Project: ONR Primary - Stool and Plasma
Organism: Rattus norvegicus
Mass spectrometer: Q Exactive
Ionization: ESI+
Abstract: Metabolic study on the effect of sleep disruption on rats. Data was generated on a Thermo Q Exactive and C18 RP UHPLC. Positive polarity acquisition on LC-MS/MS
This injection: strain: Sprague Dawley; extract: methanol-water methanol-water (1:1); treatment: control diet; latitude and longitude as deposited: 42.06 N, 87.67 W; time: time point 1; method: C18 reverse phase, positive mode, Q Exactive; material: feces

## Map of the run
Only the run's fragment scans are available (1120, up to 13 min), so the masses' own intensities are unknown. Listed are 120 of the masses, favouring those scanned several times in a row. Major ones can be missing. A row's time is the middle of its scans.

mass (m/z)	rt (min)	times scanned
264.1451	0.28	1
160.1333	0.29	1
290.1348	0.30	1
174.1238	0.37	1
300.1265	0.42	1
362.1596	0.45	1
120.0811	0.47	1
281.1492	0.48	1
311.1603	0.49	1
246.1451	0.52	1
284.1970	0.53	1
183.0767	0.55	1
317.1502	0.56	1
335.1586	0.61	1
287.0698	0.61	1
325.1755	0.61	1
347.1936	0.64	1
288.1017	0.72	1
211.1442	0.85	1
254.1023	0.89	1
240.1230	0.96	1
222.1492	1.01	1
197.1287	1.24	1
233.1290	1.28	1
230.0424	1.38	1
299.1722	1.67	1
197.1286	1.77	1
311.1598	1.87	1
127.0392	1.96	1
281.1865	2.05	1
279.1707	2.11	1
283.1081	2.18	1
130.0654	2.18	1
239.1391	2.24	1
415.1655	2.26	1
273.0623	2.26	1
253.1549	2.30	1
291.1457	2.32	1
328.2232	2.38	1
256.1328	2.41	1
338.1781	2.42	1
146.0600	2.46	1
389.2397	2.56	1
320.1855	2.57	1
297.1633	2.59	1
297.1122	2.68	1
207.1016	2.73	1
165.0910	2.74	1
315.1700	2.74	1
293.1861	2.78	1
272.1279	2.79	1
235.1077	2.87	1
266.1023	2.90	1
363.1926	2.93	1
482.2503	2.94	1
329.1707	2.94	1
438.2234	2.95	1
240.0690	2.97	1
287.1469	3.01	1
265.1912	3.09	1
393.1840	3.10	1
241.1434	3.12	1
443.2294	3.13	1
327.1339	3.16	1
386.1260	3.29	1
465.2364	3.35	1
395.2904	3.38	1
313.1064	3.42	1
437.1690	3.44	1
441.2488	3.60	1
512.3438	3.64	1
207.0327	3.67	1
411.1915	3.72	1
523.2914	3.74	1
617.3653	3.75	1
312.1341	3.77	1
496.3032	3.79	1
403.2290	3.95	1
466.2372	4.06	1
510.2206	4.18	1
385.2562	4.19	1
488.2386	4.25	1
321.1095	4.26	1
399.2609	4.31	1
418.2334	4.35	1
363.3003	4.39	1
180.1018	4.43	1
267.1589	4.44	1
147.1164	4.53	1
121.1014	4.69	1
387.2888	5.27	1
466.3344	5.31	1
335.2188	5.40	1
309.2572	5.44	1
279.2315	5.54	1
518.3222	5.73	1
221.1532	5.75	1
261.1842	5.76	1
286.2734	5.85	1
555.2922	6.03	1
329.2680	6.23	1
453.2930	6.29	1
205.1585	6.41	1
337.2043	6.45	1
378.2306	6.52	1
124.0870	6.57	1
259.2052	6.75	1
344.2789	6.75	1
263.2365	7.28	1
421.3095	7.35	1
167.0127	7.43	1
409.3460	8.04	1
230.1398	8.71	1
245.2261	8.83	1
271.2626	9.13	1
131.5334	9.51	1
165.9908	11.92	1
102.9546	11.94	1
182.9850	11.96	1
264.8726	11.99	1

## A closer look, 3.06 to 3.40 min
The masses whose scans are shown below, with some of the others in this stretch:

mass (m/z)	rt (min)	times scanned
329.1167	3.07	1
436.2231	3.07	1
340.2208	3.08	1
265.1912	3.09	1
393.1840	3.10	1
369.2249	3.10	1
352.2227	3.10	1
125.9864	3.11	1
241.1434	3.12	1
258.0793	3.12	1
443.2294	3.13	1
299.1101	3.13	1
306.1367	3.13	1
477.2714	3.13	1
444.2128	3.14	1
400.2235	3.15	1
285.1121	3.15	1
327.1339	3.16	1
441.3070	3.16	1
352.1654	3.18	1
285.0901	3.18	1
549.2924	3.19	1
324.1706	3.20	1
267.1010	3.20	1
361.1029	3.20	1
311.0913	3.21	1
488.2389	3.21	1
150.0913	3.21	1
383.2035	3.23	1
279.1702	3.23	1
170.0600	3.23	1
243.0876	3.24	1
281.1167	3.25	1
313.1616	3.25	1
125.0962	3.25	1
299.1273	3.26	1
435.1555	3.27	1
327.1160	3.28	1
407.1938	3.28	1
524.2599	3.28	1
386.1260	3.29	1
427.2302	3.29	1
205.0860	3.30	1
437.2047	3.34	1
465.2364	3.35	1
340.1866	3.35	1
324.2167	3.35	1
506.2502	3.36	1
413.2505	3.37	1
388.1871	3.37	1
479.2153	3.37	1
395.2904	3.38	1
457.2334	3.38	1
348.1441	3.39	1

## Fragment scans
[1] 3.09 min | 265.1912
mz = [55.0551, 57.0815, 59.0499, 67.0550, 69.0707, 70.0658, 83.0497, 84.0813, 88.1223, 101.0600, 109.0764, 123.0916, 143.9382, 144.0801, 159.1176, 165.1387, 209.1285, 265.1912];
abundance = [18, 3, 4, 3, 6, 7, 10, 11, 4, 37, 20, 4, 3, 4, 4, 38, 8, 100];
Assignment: Ion formula probably C15H25N2O2+. Estimated probability 0.63.
Assigned peaks:
  55.0551: C4H7+
  59.0499: C3H7O+
  67.0550: C5H7+ (C10H18N2O2 lost)
  69.0707: C5H9+ (C10H16N2O2 lost)
  70.0658: C4H8N+ (C11H17NO2 lost)
  83.0497: C5H7O+ (C10H18N2O lost)
  84.0813: C5H10N+ (C10H15NO2 lost)
  101.0600: C5H9O2+ (C10H16N2 lost)
  109.0764: C6H9N2+ (C9H16O2 lost)
  123.0916: C7H11N2+ (C8H14O2 lost)
  144.0801: C10H10N+
  159.1176: C12H15+ (C3H10N2O2 lost)
  165.1387: C10H17N2+ (C5H8O2 lost)
  209.1285: C11H17N2O2+ (C4H8 lost)
  265.1912: precursor

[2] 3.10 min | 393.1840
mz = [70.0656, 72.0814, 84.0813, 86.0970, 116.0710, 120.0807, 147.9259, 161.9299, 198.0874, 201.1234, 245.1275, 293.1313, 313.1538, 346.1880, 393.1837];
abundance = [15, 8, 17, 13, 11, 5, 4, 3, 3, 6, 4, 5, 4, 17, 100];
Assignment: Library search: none. Formula candidates: C20H29N2O4S+, score 0.66. Top candidate: [M+H]+ of C20H28N2O4S. If C20H29N2O4S+: fragments: 313.1538 C18H21N2O3+, 293.1313 C15H21N2O2S+, 201.1234 C9H17N2O3+, 120.0807 C8H10N+, 116.0710 C5H10NO2+, 86.0970 C5H12N+, 84.0813 C5H10N+, 72.0814 C4H10N+, 70.0656 C4H8N+.

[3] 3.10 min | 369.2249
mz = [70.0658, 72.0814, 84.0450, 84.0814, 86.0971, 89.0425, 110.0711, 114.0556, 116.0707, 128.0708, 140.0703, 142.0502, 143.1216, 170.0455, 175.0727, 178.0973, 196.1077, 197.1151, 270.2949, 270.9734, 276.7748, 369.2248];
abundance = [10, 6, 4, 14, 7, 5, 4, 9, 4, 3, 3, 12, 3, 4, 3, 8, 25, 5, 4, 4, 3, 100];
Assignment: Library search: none. Formula: undetermined. By mass alone: 142.0502 C6H8NO3+, 128.0708 C6H10NO2+, 116.0707 C5H10NO2+, 114.0556 C5H8NO2+, 110.0711 C5H8N3+, 86.0971 C5H12N+, 84.0814 C5H10N+, 84.0450 C4H6NO+, 72.0814 C4H10N+, 70.0658 C4H8N+. Commonly read as 86.0971 (leucine or isoleucine immonium), 84.0814 (lysine or pipecolate immonium), 84.0450 (glutamate or glutamine fragment), though other structures fit.

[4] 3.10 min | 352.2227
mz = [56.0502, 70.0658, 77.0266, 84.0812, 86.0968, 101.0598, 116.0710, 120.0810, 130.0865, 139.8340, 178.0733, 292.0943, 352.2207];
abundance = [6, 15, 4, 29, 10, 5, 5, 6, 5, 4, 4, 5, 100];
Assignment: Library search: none. Formula candidates: C18H30N3O4+, score 0.84. Top candidate: [M+H]+ of C18H29N3O4. If C18H30N3O4+: peaks explained: 130.0865 C6H12NO2+, 120.0810 C8H10N+, 116.0710 C5H10NO2+, 101.0598 C5H9O2+, 86.0968 C5H12N+, 84.0812 C5H10N+, 70.0658 C4H8N+, 56.0502 C3H6N+.

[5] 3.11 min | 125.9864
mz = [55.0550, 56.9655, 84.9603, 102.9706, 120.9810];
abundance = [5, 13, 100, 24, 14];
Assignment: Likely calcium adduct ion: CaC3H4NO2+. Estimated probability 0.65.

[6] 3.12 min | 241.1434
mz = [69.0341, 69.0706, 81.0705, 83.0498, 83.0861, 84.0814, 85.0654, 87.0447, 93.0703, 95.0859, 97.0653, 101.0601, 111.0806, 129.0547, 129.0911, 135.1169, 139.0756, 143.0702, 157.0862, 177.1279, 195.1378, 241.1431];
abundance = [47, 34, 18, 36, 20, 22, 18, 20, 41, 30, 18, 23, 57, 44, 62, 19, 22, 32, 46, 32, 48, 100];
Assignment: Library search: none. Formula: undetermined. Precursor loses CH2O2 to 195.1378, CH2O2 + H2O to 177.1279, C6H10O4 to 95.0859. By mass alone: 157.0862 C8H13O3+, 135.1169 C10H15+, 129.0911 C7H13O2+, 129.0547 C6H9O3+, 111.0806 C7H11O+, 101.0601 C5H9O2+, 97.0653 C6H9O+, 95.0859 C7H11+, 93.0703 C7H9+, 87.0447 C4H7O2+, 85.0654 C5H9O+, 84.0814 C5H10N+, 83.0861 C6H11+, 83.0498 C5H7O+, 81.0705 C6H9+, 69.0706 C5H9+, 69.0341 C4H5O+. Commonly read as 84.0814 (lysine or pipecolate immonium), though other structures fit.

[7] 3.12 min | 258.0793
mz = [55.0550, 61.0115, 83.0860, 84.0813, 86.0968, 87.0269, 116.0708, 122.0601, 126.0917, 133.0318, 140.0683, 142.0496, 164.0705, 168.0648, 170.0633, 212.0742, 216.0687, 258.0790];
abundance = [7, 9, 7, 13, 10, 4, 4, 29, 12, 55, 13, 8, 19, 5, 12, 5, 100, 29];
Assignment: Formula only (level 4): C11H15NO4S, [M+H]+.
Assigned peaks:
  55.0550: C4H7+
  61.0115: C2H5S+ (C9H11NO4 lost)
  83.0860: C6H11+ (C5H5NO4S lost)
  84.0813: C5H10N+ (C6H6O4S lost)
  86.0968: C5H12N+ (C6H4O4S lost)
  87.0269: C4H7S+ (C7H9NO4 lost)
  116.0708: C5H10NO2+ (C6H6O2S lost)
  122.0601: C7H8NO+ (C4H8O3S lost)
  126.0917: C7H12NO+ (C4H4O3S lost)
  133.0318: C5H9O2S+ (C6H7NO2 lost)
  142.0496: C6H8NO3+ (C5H8OS lost)
  164.0705: C9H10NO2+ (C2H6O2S lost)
  168.0648: C8H10NO3+ (C3H6OS lost)
  170.0633: C8H12NOS+ (C3H4O3 lost)
  212.0742: C10H14NO2S+ (CH2O2 lost)
  216.0687: C9H14NO3S+ (C2H2O lost)
  258.0790: precursor

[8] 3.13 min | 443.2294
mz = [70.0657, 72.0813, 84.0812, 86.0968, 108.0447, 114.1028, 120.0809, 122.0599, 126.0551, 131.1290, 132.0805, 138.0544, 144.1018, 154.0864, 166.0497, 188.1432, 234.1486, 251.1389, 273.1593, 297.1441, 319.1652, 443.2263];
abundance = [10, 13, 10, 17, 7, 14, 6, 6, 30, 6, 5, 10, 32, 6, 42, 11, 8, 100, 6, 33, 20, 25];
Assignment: Ion C23H31N4O5+, likely [M+H]+ of C23H30N4O5; structure open. This scan alone may not settle the call. Estimated probability 0.90.
Assigned peaks:
  70.0657: C4H8N+
  72.0813: C4H10N+
  84.0812: C5H10N+
  86.0968: C5H12N+
  108.0447: C6H6NO+
  114.1028: C5H12N3+
  120.0809: C8H10N+
  122.0599: C7H8NO+
  126.0551: C6H8NO2+
  131.1290: C5H15N4+
  132.0805: C9H10N+
  138.0544: C7H8NO2+
  144.1018: C7H14NO2+
  154.0864: C8H12NO2+
  166.0497: C8H8NO3+
  188.1432: C13H18N+
  234.1486: C14H20NO2+
  251.1389: C13H19N2O3+ (C10H12N2O2 lost)
  273.1593: C16H21N2O2+ (C7H10N2O3 lost)
  297.1441: C14H21N2O5+ (C9H10N2 lost)
  319.1652: C17H23N2O4+ (C6H8N2O lost)
  443.2263: precursor

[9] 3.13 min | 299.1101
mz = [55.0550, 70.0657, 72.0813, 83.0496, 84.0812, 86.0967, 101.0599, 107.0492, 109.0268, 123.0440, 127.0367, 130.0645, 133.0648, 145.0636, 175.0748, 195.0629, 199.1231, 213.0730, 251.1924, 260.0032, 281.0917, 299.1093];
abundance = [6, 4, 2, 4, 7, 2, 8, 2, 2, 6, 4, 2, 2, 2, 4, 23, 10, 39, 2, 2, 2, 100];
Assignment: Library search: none. Formula: undetermined. By mass alone: 107.0492 C7H7O+, 101.0599 C5H9O2+, 86.0967 C5H12N+, 84.0812 C5H10N+, 83.0496 C5H7O+, 70.0657 C4H8N+, 55.0550 C4H7+. Commonly read as 84.0812 (lysine or pipecolate immonium), though other structures fit.

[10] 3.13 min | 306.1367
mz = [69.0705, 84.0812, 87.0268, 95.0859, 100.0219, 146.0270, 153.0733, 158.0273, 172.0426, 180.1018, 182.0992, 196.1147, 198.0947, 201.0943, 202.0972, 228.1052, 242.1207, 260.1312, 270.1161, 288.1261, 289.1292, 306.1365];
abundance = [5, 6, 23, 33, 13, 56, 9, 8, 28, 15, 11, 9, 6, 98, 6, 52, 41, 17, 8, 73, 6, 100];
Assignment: Ion C13H24NO5S+, likely [M+H]+ of C13H23NO5S; structure open. Estimated probability 0.97. Class: Carboxylic acids and derivatives.
Assigned peaks:
  69.0705: C5H9+
  84.0812: C5H10N+
  87.0268: C4H7S+
  95.0859: C7H11+
  100.0219: C4H6NS+
  146.0270: C5H8NO2S+ (C8H16O3 lost)
  153.0733: C9H13S+ (C4H11NO5 lost)
  158.0273: C6H8NO2S+ (C7H16O3 lost)
  172.0426: C7H10NO2S+ (C6H14O3 lost)
  180.1018: C10H14NO2+
  182.0992: C10H16NS+ (C3H8O5 lost)
  196.1147: C11H18NS+ (C2H6O5 lost)
  198.0947: C10H16NOS+ (C3H8O4 lost)
  201.0943: C10H17O2S+ (C3H7NO3 lost)
  228.1052: C11H18NO2S+ (C2H6O3 lost)
  242.1207: C12H20NO2S+ (CH2O2 + H2O lost)
  260.1312: C12H22NO3S+ (CH2O2 lost)
  270.1161: C13H20NO3S+ (2 H2O lost)
  288.1261: C13H22NO4S+ (H2O lost)
  306.1365: precursor

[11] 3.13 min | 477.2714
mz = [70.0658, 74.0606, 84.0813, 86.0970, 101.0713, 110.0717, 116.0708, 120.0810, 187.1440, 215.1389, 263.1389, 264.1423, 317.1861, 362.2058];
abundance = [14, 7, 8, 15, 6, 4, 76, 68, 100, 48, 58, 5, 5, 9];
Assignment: Ion C24H37N4O6+, likely [M+H]+ of C24H36N4O6; structure open. Estimated probability 0.99. Class: Polypeptides.
Assigned peaks:
  70.0658: C4H8N+
  74.0606: C3H8NO+
  84.0813: C5H10N+
  86.0970: C5H12N+
  101.0713: C4H9N2O+
  110.0717: C5H8N3+
  116.0708: C5H10NO2+
  120.0810: C8H10N+
  187.1440: C9H19N2O2+
  215.1389: C10H19N2O3+
  263.1389: C14H19N2O3+
  317.1861: C18H25N2O3+ (C6H12N2O3 lost)
Candidates for C24H36N4O6 [M+H]+, with the chance of each:
  19% CCC(C)C(NC(=O)C(N)C(C)O)C(=O)NC(Cc1ccccc1)C(=O)N1CCCC1C(=O)O (in silico)
  3% CC(C)CC(NC(=O)C(N)C(C)O)C(=O)NC(Cc1ccccc1)C(=O)N1CCCC1C(=O)O (in silico)
  78% something else

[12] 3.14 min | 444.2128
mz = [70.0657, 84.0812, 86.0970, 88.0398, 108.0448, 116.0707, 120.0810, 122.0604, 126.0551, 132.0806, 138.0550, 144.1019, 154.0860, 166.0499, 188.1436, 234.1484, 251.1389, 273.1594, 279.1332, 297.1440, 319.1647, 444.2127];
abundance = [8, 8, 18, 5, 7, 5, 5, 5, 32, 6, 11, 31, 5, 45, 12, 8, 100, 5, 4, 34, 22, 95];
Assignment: Ion C23H30N3O6+, likely [M+H]+ of C23H29N3O6; structure open. Estimated probability 0.92. Class: Carboxylic acids and derivatives.
Assigned peaks:
  70.0657: C4H8N+
  84.0812: C5H10N+
  86.0970: C5H12N+
  88.0398: C3H6NO2+
  108.0448: C6H6NO+
  116.0707: C5H10NO2+
  120.0810: C8H10N+
  122.0604: C7H8NO+
  126.0551: C6H8NO2+
  132.0806: C9H10N+
  138.0550: C7H8NO2+
  144.1019: C7H14NO2+
  154.0860: C8H12NO2+
  166.0499: C8H8NO3+
  188.1436: C13H18N+
  234.1484: C14H20NO2+
  251.1389: C13H19N2O3+ (C10H11NO3 lost)
  273.1594: C16H21N2O2+ (C7H9NO4 lost)
  279.1332: C14H19N2O4+ (C9H11NO2 lost)
  297.1440: C14H21N2O5+ (C9H9NO lost)
  319.1647: C17H23N2O4+ (C6H7NO2 lost)
  444.2127: precursor

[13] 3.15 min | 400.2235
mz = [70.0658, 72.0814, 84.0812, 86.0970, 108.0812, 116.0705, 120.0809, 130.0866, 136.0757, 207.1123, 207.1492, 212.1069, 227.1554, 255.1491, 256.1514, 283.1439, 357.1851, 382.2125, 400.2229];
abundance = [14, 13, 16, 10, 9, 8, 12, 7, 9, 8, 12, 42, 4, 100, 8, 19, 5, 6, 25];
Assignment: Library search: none. Formula candidates: C22H30N3O4+, score 0.57. Top candidate: [M+H]+ of C22H29N3O4. If C22H30N3O4+: peaks explained: 382.2125 C22H28N3O3+, 283.1439 C17H19N2O2+, 255.1491 C16H19N2O+, 227.1554 C15H19N2+, 212.1069 C14H14NO+, 207.1492 C12H19N2O+, 207.1123 C11H15N2O2+, 136.0757 C8H10NO+, 130.0866 C6H12NO2+, 120.0809 C8H10N+, 116.0705 C5H10NO2+, 108.0812 C7H10N+, 86.0970 C5H12N+, 84.0812 C5H10N+, 72.0814 C4H10N+, 70.0658 C4H8N+.

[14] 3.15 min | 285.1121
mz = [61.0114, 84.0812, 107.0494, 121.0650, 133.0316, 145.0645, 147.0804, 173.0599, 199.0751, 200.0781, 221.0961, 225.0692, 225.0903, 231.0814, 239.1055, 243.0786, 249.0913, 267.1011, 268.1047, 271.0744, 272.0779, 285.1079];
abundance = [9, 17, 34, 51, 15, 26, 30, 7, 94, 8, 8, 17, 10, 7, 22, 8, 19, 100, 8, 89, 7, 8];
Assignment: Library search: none. Formula: undetermined. Precursor loses H2O to 267.1011, 2 H2O to 249.0913. By mass alone: 121.0650 C8H9O+, 107.0494 C7H7O+, 84.0812 C5H10N+. Commonly read as 84.0812 (lysine or pipecolate immonium), though other structures fit.

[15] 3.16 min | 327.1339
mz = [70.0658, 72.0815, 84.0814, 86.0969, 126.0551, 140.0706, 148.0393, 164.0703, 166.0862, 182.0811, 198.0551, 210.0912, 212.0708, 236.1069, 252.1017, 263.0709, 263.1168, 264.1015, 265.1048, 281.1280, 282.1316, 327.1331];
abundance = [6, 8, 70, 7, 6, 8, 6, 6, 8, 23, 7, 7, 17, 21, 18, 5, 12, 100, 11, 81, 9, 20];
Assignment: Ion C18H19N2O4+, likely [M+H]+ of C18H18N2O4; structure open. Estimated probability 0.82.
Assigned peaks:
  70.0658: C4H8N+
  72.0815: C4H10N+
  84.0814: C5H10N+
  86.0969: C5H12N+
  126.0551: C6H8NO2+
  140.0706: C7H10NO2+ (C11H9NO2 lost)
  148.0393: C8H6NO2+ (C10H13NO2 lost)
  164.0703: C9H10NO2+ (C9H9NO2 lost)
  166.0862: C9H12NO2+ (C9H7NO2 lost)
  182.0811: C9H12NO3+ (C9H7NO lost)
  198.0551: C12H8NO2+ (C6H11NO2 lost)
  210.0912: C14H12NO+ (C4H7NO3 lost)
  212.0708: C13H10NO2+ (C5H9NO2 lost)
  236.1069: C16H14NO+ (C2H5NO3 lost)
  252.1017: C16H14NO2+ (C2H5NO2 lost)
  263.0709: C17H11O3+
  264.1015: C17H14NO2+ (CH5NO2 lost)
  281.1280: C17H17N2O2+ (CH2O2 lost)
  327.1331: precursor
Candidates for C18H18N2O4 [M+H]+, with the chance of each:
  18% NC(CCCCN1C(=O)c2cccc3cccc(c23)C1=O)C(=O)O (in silico)
  82% something else

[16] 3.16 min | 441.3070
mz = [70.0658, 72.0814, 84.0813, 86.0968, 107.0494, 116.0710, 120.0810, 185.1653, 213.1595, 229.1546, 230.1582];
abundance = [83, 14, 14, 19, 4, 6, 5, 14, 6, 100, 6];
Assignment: Ion C22H41N4O5+, likely [M+H]+ of C22H40N4O5; structure open. Estimated probability 0.97. Class: Polypeptides.
Assigned peaks:
  70.0658: C4H8N+
  72.0814: C4H10N+
  84.0813: C5H10N+
  86.0968: C5H12N+
  107.0494: C7H7O+
  116.0710: C5H10NO2+
  120.0810: C8H10N+
  185.1653: C10H21N2O+
  213.1595: C11H21N2O2+
  229.1546: C11H21N2O3+

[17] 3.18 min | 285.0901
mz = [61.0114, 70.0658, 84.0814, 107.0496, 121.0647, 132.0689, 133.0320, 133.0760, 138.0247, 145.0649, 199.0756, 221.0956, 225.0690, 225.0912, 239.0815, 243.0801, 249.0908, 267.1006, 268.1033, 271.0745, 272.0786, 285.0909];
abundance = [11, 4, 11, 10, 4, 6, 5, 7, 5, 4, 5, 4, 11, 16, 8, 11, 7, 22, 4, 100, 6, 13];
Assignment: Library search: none. Formula candidates: C12H17N2O4S+, score 0.68; C15H14ClN4+, score 0.32. Top candidate: [M+H]+ of C12H16N2O4S. If C12H17N2O4S+: fragment formulas: 271.0745 C11H15N2O4S+, 243.0801 C10H15N2O3S+, 225.0690 C10H13N2O2S+, 145.0649 C10H9O+, 133.0760 C8H9N2+, 133.0320 C5H9O2S+, 121.0647 C8H9O+, 107.0496 C7H7O+, 84.0814 C5H10N+, 70.0658 C4H8N+, 61.0114 C2H5S+. Precursor loses C2H2O to 243.0801, C2H4O2 to 225.0690.

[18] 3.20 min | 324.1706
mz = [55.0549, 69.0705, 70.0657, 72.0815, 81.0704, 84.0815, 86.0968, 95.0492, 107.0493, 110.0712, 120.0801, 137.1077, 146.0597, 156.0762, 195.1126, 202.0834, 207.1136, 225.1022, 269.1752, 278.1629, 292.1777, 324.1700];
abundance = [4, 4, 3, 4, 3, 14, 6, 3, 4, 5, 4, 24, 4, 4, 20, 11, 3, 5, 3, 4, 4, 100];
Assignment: Ion C19H22N3O2+, likely [M+H]+ of C19H21N3O2; structure open. This scan alone may not settle the call. Estimated probability 0.76.
Assigned peaks:
  55.0549: C4H7+
  69.0705: C5H9+
  70.0657: C4H8N+
  72.0815: C4H10N+
  81.0704: C6H9+
  84.0815: C5H10N+
  86.0968: C5H12N+
  95.0492: C6H7O+
  107.0493: C7H7O+
  110.0712: C5H8N3+
  120.0801: C8H10N+
  137.1077: C8H13N2+ (C11H9NO2 lost)
  146.0597: C9H8NO+ (C10H14N2O lost)
  156.0762: C6H10N3O2+ (C13H12 lost)
  195.1126: C10H15N2O2+ (C9H7N lost)
  207.1136: C11H15N2O2+ (C8H7N lost)
  225.1022: C14H13N2O+ (C5H9NO lost)
  324.1700: precursor

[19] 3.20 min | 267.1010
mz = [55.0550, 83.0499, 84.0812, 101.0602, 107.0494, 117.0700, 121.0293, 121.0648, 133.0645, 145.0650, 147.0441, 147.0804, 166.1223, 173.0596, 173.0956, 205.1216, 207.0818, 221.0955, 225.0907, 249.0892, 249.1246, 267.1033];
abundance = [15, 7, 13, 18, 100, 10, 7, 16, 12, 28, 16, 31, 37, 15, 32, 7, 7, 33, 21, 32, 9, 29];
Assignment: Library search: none. Formula: undetermined. Precursor loses C2H2O to 225.0907, CH2O2 to 221.0955. By mass alone: 121.0648 C8H9O+, 117.0700 C9H9+, 107.0494 C7H7O+, 101.0602 C5H9O2+, 84.0812 C5H10N+, 83.0499 C5H7O+, 55.0550 C4H7+.

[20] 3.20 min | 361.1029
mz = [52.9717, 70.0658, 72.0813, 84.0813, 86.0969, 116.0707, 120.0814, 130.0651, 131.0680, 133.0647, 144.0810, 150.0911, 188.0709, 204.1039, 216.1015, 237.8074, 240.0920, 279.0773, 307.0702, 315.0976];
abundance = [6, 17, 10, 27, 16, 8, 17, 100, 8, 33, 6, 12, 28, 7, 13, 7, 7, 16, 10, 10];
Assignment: Formula only (level 4): C17H16N2O7, [M+H]+.
Assigned peaks:
  70.0658: C4H8N+
  72.0813: C4H10N+
  84.0813: C5H10N+
  116.0707: C5H10NO2+
  120.0814: C8H10N+
  130.0651: C9H8N+
  133.0647: C9H9O+
  144.0810: C10H10N+
  150.0911: C9H12NO+
  188.0709: C11H10NO2+ (C6H7NO5 lost)
  216.1015: C13H14NO2+ (C4H3NO5 lost)
  279.0773: C16H11N2O3+
  307.0702: C14H13NO7+•
  315.0976: C16H15N2O5+ (CH2O2 lost)

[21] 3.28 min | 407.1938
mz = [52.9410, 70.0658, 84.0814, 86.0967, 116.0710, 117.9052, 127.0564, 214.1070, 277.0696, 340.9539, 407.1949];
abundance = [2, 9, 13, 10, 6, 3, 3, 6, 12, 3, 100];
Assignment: Ion C22H28N2NaO4+, likely [M+Na]+ of C22H28N2O4; structure open. This ion alone may not settle the call. Estimated probability 0.91.
Assigned peaks:
  70.0658: C4H8N+
  84.0814: C5H10N+
  86.0967: C5H12N+
  116.0710: C5H10NO2+
  214.1070: C10H16NO4+ (C12H12NNa lost)
  407.1949: precursor

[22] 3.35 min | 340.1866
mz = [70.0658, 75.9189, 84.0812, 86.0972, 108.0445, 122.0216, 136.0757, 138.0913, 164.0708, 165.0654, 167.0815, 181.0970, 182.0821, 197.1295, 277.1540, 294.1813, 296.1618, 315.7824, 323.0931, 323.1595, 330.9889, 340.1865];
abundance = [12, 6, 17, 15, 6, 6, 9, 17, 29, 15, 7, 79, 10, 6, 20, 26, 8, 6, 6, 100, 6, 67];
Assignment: Ion formula probably C16H26N3O5+. Estimated probability 0.66.
Assigned peaks:
  70.0658: C4H8N+
  84.0812: C5H10N+
  86.0972: C5H12N+
  108.0445: C6H6NO+
  136.0757: C8H10NO+
  138.0913: C8H12NO+
  164.0708: C9H10NO2+ (C7H16N2O3 lost)
  165.0654: C8H9N2O2+ (C8H17NO3 lost)
  167.0815: C8H11N2O2+ (C8H15NO3 lost)
  181.0970: C9H13N2O2+ (C7H13NO3 lost)
  182.0821: C9H12NO3+ (C7H14N2O2 lost)
  197.1295: C10H17N2O2+ (C6H9NO3 lost)
  277.1540: C15H21N2O3+ (CH5NO2 lost)
  294.1813: C15H24N3O3+ (CH2O2 lost)
  296.1618: C14H22N3O4+ (C2H4O lost)
  323.1595: C16H23N2O5+ (NH3 lost)
  340.1865: precursor

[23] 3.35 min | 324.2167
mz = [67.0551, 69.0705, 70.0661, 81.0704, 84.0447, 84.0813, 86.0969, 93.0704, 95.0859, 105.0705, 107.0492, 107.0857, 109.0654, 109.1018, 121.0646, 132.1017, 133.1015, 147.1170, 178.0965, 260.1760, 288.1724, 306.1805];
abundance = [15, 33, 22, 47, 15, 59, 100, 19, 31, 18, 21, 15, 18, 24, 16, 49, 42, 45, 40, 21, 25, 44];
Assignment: Tentatively JA-L-Ile, CCC=CCC1C(=O)CCC1CC(=O)NC(C(=O)O)C(C)CC or a related isomer (C18H29NO4, [M+H]+). Estimated probability 0.55.
Assigned peaks:
  67.0551: C5H7+
  69.0705: C5H9+
  70.0661: C4H8N+
  81.0704: C6H9+
  84.0447: C4H6NO+
  84.0813: C5H10N+
  86.0969: C5H12N+
  93.0704: C7H9+
  95.0859: C7H11+
  105.0705: C8H9+
  107.0492: C7H7O+
  107.0857: C8H11+
  109.0654: C7H9O+
  109.1018: C8H13+
  121.0646: C8H9O+
  132.1017: C6H14NO2+ (C12H16O2 lost)
  133.1015: C10H13+ (C8H17NO4 lost)
  147.1170: C11H15+ (C7H15NO4 lost)
  288.1724: C18H24O3+•

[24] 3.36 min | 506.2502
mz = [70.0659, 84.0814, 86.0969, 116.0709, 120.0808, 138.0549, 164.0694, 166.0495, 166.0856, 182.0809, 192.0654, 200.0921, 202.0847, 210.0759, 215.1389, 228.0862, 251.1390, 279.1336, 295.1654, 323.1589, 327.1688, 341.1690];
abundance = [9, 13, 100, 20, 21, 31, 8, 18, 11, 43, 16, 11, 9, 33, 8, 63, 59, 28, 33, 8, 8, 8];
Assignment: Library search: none. Formula: undetermined. By mass alone: 120.0808 C8H10N+, 116.0709 C5H10NO2+, 86.0969 C5H12N+, 84.0814 C5H10N+, 70.0659 C4H8N+. Commonly read as 120.0808 (phenylalanine immonium), 86.0969 (leucine or isoleucine immonium), though other structures fit.

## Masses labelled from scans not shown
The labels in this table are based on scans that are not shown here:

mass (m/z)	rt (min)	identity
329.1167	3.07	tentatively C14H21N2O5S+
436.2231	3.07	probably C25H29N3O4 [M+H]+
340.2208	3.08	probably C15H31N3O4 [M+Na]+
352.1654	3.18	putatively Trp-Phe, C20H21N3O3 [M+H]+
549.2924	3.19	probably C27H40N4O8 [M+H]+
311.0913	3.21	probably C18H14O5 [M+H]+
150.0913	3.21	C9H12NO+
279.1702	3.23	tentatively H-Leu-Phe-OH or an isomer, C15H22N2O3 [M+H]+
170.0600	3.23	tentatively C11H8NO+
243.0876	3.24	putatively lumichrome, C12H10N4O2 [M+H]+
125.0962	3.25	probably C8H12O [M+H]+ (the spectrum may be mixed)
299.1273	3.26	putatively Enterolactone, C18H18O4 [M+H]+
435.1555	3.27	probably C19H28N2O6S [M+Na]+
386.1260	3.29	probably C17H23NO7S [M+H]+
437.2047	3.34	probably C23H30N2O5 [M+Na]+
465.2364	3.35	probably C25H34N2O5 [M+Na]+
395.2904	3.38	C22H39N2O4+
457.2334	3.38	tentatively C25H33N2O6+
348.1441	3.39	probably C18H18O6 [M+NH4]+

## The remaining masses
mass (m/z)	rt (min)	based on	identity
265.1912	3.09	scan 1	tentatively C15H25N2O2+
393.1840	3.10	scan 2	unknown
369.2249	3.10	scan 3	unknown
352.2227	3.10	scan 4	unknown
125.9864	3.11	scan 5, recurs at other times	probably a calcium adduct ion (perhaps background, or a peak's tail)
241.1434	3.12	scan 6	unknown
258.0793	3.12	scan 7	probably C11H15NO4S [M+H]+
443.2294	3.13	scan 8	probably C23H30N4O5 [M+H]+
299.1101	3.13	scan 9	unknown
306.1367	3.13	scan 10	probably C13H23NO5S [M+H]+
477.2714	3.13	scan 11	probably C24H36N4O6 [M+H]+
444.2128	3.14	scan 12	probably C23H29N3O6 [M+H]+
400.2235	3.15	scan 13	unknown
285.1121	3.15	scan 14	unknown
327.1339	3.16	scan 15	probably C18H18N2O4 [M+H]+
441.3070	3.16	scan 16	probably C22H40N4O5 [M+H]+
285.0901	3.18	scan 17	unknown
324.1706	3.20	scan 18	probably C19H21N3O2 [M+H]+
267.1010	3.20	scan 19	unknown
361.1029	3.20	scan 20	probably C17H16N2O7 [M+H]+
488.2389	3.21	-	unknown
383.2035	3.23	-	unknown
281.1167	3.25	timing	probably [M+H-H2O]+ of the molecule that gives 299.1273 (putatively Enterolactone)
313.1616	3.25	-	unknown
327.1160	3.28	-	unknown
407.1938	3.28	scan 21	probably C22H28N2O4 [M+Na]+
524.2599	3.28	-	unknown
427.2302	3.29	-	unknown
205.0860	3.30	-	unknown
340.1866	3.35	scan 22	tentatively C16H26N3O5+
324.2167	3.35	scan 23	tentatively JA-L-Ile or an isomer, C18H29NO4 [M+H]+
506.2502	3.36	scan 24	unknown
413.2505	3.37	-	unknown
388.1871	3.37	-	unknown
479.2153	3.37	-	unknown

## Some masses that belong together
- At 3.26 min, 2 masses probably come from one molecule, putatively Enterolactone (C18H18O4): 299.1273 [M+H]+ and 281.1167 [M+H-H2O]+.